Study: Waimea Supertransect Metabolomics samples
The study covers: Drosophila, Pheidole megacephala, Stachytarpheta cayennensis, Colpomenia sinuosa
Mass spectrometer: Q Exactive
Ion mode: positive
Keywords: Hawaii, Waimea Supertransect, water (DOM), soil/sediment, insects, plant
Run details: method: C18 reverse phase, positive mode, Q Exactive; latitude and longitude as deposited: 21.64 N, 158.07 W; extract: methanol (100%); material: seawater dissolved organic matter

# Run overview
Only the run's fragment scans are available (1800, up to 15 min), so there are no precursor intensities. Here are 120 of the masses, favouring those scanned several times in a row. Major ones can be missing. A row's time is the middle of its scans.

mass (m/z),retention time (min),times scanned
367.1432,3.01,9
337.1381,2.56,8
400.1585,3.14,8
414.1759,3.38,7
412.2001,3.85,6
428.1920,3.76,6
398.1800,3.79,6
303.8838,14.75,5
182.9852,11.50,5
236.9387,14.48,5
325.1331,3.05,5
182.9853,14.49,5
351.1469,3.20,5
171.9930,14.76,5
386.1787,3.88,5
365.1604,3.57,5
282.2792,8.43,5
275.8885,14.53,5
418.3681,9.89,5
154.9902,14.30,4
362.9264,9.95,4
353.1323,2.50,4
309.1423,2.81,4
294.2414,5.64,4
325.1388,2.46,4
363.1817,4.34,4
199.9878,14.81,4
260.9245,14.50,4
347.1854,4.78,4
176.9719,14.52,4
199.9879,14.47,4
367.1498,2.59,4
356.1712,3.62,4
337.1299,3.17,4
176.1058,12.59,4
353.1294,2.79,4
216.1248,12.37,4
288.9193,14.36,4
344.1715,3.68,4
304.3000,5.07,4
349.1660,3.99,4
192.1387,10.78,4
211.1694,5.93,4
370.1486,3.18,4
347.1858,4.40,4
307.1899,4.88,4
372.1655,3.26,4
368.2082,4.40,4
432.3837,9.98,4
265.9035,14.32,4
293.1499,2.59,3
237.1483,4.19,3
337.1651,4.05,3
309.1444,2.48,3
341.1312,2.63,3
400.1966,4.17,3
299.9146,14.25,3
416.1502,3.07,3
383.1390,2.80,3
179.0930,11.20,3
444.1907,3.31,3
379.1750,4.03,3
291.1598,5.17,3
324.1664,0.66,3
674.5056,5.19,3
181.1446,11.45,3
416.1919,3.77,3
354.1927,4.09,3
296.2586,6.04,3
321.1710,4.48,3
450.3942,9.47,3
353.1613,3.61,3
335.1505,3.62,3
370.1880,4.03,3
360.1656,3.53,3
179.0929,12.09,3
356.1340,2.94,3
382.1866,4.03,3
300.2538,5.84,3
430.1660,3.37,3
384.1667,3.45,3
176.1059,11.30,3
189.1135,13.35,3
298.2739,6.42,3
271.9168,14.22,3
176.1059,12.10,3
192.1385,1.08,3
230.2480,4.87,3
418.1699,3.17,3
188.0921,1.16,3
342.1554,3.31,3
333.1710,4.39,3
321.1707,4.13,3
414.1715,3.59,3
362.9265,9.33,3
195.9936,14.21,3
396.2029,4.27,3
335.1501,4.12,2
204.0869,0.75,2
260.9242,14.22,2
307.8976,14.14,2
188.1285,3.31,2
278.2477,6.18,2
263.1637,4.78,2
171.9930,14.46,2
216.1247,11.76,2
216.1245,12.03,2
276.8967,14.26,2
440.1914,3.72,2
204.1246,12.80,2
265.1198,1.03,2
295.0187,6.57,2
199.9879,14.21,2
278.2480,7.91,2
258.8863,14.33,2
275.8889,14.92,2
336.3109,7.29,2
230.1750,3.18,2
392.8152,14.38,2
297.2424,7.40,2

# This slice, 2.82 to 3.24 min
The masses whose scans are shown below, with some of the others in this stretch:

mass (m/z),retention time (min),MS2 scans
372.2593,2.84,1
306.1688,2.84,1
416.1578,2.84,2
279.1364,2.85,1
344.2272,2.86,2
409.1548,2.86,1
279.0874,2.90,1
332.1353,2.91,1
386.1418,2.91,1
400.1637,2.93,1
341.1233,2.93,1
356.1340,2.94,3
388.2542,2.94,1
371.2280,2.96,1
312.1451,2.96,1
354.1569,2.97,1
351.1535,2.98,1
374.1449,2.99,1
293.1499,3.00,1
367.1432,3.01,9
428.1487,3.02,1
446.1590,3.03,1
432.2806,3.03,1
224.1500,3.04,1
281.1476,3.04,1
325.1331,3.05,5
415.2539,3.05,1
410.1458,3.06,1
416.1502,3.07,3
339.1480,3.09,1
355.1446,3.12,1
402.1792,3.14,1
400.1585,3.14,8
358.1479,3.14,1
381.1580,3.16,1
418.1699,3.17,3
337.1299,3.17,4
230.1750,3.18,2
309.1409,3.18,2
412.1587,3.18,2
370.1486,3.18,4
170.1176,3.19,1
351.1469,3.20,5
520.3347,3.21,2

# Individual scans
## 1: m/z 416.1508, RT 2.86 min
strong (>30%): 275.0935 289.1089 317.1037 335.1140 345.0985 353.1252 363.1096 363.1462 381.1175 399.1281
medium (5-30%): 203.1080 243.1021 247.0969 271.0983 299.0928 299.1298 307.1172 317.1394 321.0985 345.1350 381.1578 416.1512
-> No annotation.

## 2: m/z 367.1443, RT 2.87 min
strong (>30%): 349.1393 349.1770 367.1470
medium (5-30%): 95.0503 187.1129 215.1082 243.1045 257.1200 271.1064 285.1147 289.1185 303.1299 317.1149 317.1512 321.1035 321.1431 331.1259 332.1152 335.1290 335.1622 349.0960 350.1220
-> Ion formula probably C21H20FN2O3+. A better scan would help confirm this.
Peak assignments: 367.1470 C21H20FN2O3+ precursor | 350.1220 C21H17FNO3+ (loss of NH3) | 331.1259 C21H16FN2O+ (loss of 2 H2O) | 321.1035 C19H14FN2O2+ (loss of C2H6O) | 303.1299 C20H16FN2+ (loss of CH2O2 + H2O) | 285.1147 C20H15NO+• | 257.1200 C19H15N+• | 243.1045 C18H13N+•

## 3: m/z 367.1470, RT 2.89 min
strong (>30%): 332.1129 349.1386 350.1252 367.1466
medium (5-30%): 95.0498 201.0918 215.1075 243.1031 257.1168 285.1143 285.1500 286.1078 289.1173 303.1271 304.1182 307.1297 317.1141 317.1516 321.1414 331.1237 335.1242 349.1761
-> Ion formula probably C21H20FN2O3+. A better scan would help confirm this.

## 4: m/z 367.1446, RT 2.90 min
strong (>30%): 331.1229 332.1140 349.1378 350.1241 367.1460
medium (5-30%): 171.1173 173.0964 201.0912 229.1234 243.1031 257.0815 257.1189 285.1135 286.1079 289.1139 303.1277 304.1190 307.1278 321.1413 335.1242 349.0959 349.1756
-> Ion formula probably C21H20FN2O3+. A better scan would help confirm this.
Peak assignments: 367.1460 C21H20FN2O3+ precursor | 349.1378 C21H18FN2O2+ (loss of H2O) | 331.1229 C21H17NO3+• | 321.1413 C20H18FN2O+ (loss of CH2O2) | 289.1139 C19H14FN2+ (loss of C2H6O3) | 257.1189 C16H17O3+ | 243.1031 C15H15O3+ | 201.0912 C13H13O2+ | 173.0964 C12H13O+ | 171.1173 C13H15+

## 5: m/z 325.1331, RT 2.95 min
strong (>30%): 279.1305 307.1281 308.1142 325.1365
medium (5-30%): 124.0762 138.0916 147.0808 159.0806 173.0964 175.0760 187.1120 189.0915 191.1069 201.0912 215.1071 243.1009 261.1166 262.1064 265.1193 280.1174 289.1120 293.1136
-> Likely calcium adduct ion: CaC10H27N3O4S+.

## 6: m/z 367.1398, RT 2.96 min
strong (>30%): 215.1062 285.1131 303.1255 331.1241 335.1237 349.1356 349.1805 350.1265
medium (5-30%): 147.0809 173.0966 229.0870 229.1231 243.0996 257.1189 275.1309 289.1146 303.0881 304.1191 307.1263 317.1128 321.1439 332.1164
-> Neutral losses: CH2O2 + H2O to 303.1255.

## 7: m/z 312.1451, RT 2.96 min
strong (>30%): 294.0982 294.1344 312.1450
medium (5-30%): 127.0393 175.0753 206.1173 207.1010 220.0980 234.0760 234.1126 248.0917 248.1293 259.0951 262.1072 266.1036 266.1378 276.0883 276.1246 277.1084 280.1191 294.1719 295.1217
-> C15H22NO6+; most likely C15H21NO6 as [M+H]+. No structure assigned.
Peak assignments: 312.1450 C15H22NO6+ precursor | 294.1344 C15H20NO5+ (loss of H2O) | 280.1191 C14H18NO5+ (loss of CH4O) | 277.1084 C15H17O5+ (loss of H2O + NH3) | 276.1246 C15H18NO4+ (loss of 2 H2O) | 266.1036 C13H16NO5+ (loss of C2H6O) | 262.1072 C14H16NO4+ | 248.1293 C14H18NO3+ (loss of CH2O2 + H2O) | 248.0917 C13H14NO4+ | 234.1126 C13H16NO3+ (loss of C2H6O3) | 234.0760 C12H12NO4+ | 220.0980 C12H14NO3+ (loss of C3H8O3) | 207.1010 C12H15O3+ | 206.1173 C12H16NO2+ | 175.0753 C11H11O2+ | 127.0393 C6H7O3+

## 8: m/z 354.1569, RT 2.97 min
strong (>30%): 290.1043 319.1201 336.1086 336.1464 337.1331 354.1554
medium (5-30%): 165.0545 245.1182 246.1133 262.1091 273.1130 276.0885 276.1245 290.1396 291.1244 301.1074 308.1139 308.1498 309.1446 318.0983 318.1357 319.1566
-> The ion is C17H24NO7+.
Peak assignments: 354.1554 C17H24NO7+ precursor | 336.1464 C17H22NO6+ (loss of H2O) | 319.1201 C17H19O6+ (loss of H2O + NH3) | 318.1357 C17H20NO5+ (loss of 2 H2O) | 308.1498 C16H22NO5+ (loss of CH2O2) | 308.1139 C15H18NO6+ (loss of C2H6O) | 301.1074 C17H17O5+ (loss of 2 H2O + NH3) | 291.1244 C16H19O5+ (loss of CH5NO2) | 290.1396 C16H20NO4+ (loss of CH2O2 + H2O) | 290.1043 C15H16NO5+ | 276.1245 C15H18NO4+ (loss of C2H6O3) | 276.0885 C14H14NO5+ | 273.1130 C16H17O4+ | 262.1091 C14H16NO4+ (loss of C3H8O3) | 246.1133 C14H16NO3+ | 245.1182 C15H17O3+ | 165.0545 C9H9O3+

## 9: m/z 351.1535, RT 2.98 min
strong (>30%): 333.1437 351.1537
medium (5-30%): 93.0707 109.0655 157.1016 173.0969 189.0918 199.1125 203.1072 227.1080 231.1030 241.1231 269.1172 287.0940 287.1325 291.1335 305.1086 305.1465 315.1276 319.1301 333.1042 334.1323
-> Reads as metal adduct ion.

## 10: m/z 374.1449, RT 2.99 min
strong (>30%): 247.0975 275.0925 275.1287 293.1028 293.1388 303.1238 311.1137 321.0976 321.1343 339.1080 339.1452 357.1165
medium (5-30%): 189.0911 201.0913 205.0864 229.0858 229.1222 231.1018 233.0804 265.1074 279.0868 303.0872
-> C16H24NO9+; most likely C16H20O9 as [M+NH4]+. No structure assigned.
Peak assignments: 339.1080 C16H19O8+ (loss of H2O + NH3) | 321.0976 C16H17O7+ (loss of 2 H2O + NH3) | 311.1137 C15H19O7+ (loss of CH5NO2) | 303.0872 C16H15O6+ | 293.1028 C15H17O6+ | 279.0868 C14H15O6+ | 275.0925 C15H15O5+ | 265.1074 C14H17O5+ | 247.0975 C14H15O4+ | 233.0804 C13H13O4+ | 231.1018 C14H15O3+ | 229.1222 C15H17O2+ | 229.0858 C14H13O3+ | 205.0864 C12H13O3+ | 201.0913 C13H13O2+ | 189.0911 C12H13O2+

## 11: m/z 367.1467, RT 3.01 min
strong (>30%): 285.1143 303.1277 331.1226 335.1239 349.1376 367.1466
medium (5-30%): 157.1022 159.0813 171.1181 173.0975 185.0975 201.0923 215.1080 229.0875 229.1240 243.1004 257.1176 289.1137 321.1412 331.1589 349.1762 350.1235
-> Ion formula probably C21H20FN2O3+. A better scan would help confirm this.
Peak assignments: 367.1466 C21H20FN2O3+ precursor | 349.1376 C21H18FN2O2+ (loss of H2O) | 331.1226 C21H17NO3+• | 321.1412 C20H18FN2O+ (loss of CH2O2) | 289.1137 C19H14FN2+ (loss of C2H6O3) | 285.1143 C20H15NO+• | 257.1176 C16H17O3+ | 229.0875 C14H13O3+

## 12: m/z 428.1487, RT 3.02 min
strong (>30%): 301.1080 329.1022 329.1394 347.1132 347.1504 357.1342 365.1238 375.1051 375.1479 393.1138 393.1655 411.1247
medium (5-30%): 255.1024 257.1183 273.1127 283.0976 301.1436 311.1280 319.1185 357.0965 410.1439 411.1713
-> Neutral losses: NH3 to 411.1247, H2O + NH3 to 393.1138.

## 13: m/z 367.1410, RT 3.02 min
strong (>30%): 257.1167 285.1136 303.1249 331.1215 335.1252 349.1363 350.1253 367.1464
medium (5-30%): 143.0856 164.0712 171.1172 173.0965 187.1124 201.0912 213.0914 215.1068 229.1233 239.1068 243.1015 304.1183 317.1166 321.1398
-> Neutral losses: 2 H2O to 331.1215, CH2O2 + H2O to 303.1249. Low-mass fragments fit 171.1172 C13H15+, 143.0856 C11H11+.

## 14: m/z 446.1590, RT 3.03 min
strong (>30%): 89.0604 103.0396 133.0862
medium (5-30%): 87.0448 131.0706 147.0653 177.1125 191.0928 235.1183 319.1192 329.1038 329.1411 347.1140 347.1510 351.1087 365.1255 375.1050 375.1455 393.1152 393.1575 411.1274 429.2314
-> Low-mass fragments fit 103.0396 C4H7O3+, 89.0604 C4H9O2+, 87.0448 C4H7O2+.

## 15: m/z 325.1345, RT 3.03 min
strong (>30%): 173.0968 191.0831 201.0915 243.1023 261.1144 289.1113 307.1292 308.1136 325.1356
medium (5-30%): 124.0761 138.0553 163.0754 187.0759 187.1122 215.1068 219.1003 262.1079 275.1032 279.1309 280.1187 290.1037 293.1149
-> Neutral losses: CH2O2 to 279.1309.

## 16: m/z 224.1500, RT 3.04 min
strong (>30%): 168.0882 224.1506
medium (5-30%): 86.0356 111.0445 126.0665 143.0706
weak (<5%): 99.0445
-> C10H18N5O+; most likely C10H17N5O as [M+H]+. No structure assigned. Class: Triazines.
Possible structures for C10H17N5O [M+H]+ (probability): CC(C)(C)Nc1nc(NC2CC2)nc(=O)[nH]1 (0.49) | C=CCOc1nc(N)nc(NC(C)(C)C)n1 (in silico) (0.04) | none of these (0.47)
Peak assignments: 224.1506 C10H18N5O+ precursor | 168.0882 C6H10N5O+ (loss of C4H8) | 126.0665 C5H8N3O+ (loss of C5H10N2)

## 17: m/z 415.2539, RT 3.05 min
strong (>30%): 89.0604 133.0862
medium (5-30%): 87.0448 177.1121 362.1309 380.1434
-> [M+H]+ of C18H38O10, probably Nonaethylene glycol, OCCOCCOCCOCCOCCOCCOCCOCCOCCO. Class: Organooxygen compounds.
Possible structures for C18H38O10 [M+H]+ (probability): Nonaethylene glycol, OCCOCCOCCOCCOCCOCCOCCOCCOCCO (0.88) | none of these (0.12)
Peak assignments: 177.1121 C8H17O4+ | 133.0862 C6H13O3+ | 89.0604 C4H9O2+ | 87.0448 C4H7O2+

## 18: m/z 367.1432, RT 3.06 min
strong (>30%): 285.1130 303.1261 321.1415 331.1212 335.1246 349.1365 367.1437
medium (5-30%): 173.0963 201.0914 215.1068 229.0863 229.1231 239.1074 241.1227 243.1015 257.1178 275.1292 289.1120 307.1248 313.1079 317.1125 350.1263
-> No annotation.

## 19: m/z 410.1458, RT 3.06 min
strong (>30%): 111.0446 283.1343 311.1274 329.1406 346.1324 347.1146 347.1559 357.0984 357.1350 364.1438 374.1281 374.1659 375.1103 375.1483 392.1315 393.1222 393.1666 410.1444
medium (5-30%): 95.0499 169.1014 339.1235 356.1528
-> Neutral losses: H2O + NH3 to 375.1103, CH2O2 + H2O to 346.1324. Low-mass fragments fit 169.1014 C13H13+, 95.0499 C6H7O+.

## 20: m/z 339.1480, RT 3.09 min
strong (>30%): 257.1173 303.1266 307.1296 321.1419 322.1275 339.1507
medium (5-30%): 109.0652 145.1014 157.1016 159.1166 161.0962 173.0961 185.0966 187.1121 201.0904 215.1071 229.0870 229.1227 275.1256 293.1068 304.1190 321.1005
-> Neutral losses: 2 H2O to 303.1266, C2H6O to 293.1068. Low-mass fragments fit 157.1016 C12H13+, 145.1014 C11H13+.

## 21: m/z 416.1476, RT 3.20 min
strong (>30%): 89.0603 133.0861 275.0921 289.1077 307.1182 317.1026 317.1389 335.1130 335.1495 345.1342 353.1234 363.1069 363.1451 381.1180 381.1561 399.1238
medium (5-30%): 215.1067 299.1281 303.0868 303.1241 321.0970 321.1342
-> Neutral losses: NH3 to 399.1238. Low-mass fragments fit 89.0603 C4H9O2+.

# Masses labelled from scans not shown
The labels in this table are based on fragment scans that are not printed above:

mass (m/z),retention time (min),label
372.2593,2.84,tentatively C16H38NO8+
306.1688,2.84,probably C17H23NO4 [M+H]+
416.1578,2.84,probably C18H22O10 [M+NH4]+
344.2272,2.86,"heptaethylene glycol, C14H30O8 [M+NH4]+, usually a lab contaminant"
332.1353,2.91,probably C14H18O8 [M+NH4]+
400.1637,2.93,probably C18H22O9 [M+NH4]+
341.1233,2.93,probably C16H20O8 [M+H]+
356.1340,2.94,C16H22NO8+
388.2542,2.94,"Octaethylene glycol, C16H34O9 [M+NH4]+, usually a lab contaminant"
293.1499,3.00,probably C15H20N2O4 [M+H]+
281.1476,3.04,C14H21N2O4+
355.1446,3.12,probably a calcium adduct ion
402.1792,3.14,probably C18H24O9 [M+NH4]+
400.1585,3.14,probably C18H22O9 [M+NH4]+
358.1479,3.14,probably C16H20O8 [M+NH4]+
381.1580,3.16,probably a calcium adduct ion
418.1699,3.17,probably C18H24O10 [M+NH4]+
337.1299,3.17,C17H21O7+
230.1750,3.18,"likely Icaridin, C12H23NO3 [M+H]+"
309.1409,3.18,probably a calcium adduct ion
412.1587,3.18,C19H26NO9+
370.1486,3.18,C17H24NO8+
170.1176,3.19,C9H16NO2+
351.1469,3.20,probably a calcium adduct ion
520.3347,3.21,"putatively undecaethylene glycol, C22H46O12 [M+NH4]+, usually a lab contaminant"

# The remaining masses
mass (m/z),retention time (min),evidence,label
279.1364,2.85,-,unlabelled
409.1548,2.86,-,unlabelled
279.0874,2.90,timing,probably [M+H-2H2O]+ of the molecule that gives 332.1353 (C14H18O8)
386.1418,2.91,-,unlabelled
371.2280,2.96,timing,"probably [M+H]+ of the molecule that gives 388.2542 (Octaethylene glycol), usually a lab contaminant"
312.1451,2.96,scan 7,probably C15H21NO6 [M+H]+
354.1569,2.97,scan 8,C17H24NO7+
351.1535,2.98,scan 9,probably a metal adduct ion
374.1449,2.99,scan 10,probably C16H20O9 [M+NH4]+
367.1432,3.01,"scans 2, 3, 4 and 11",tentatively C21H20FN2O3+
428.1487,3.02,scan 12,unlabelled
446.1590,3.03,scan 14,unlabelled
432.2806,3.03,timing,"probably [M+NH4]+ of the molecule that gives 415.2539 (likely Nonaethylene glycol), usually a lab contaminant"
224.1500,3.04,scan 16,probably C10H17N5O [M+H]+
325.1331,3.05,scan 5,probably a calcium adduct ion
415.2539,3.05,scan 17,"likely Nonaethylene glycol, C18H38O10 [M+H]+, usually a lab contaminant"
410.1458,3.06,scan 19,unlabelled
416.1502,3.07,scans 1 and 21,unlabelled
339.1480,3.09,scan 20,unlabelled

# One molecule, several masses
- At 2.91 min, 2 masses probably come from one molecule, C14H18O8: 332.1353 [M+NH4]+ and 279.0874 [M+H-2H2O]+.
- At 2.94 min, 2 masses probably come from one molecule, Octaethylene glycol (C16H34O9), usually a lab contaminant: 388.2542 [M+NH4]+ and 371.2280 [M+H]+.
- At 3.05 min, 2 masses probably come from one molecule, likely Nonaethylene glycol (C18H38O10), usually a lab contaminant: 415.2539 [M+H]+ and 432.2806 [M+NH4]+.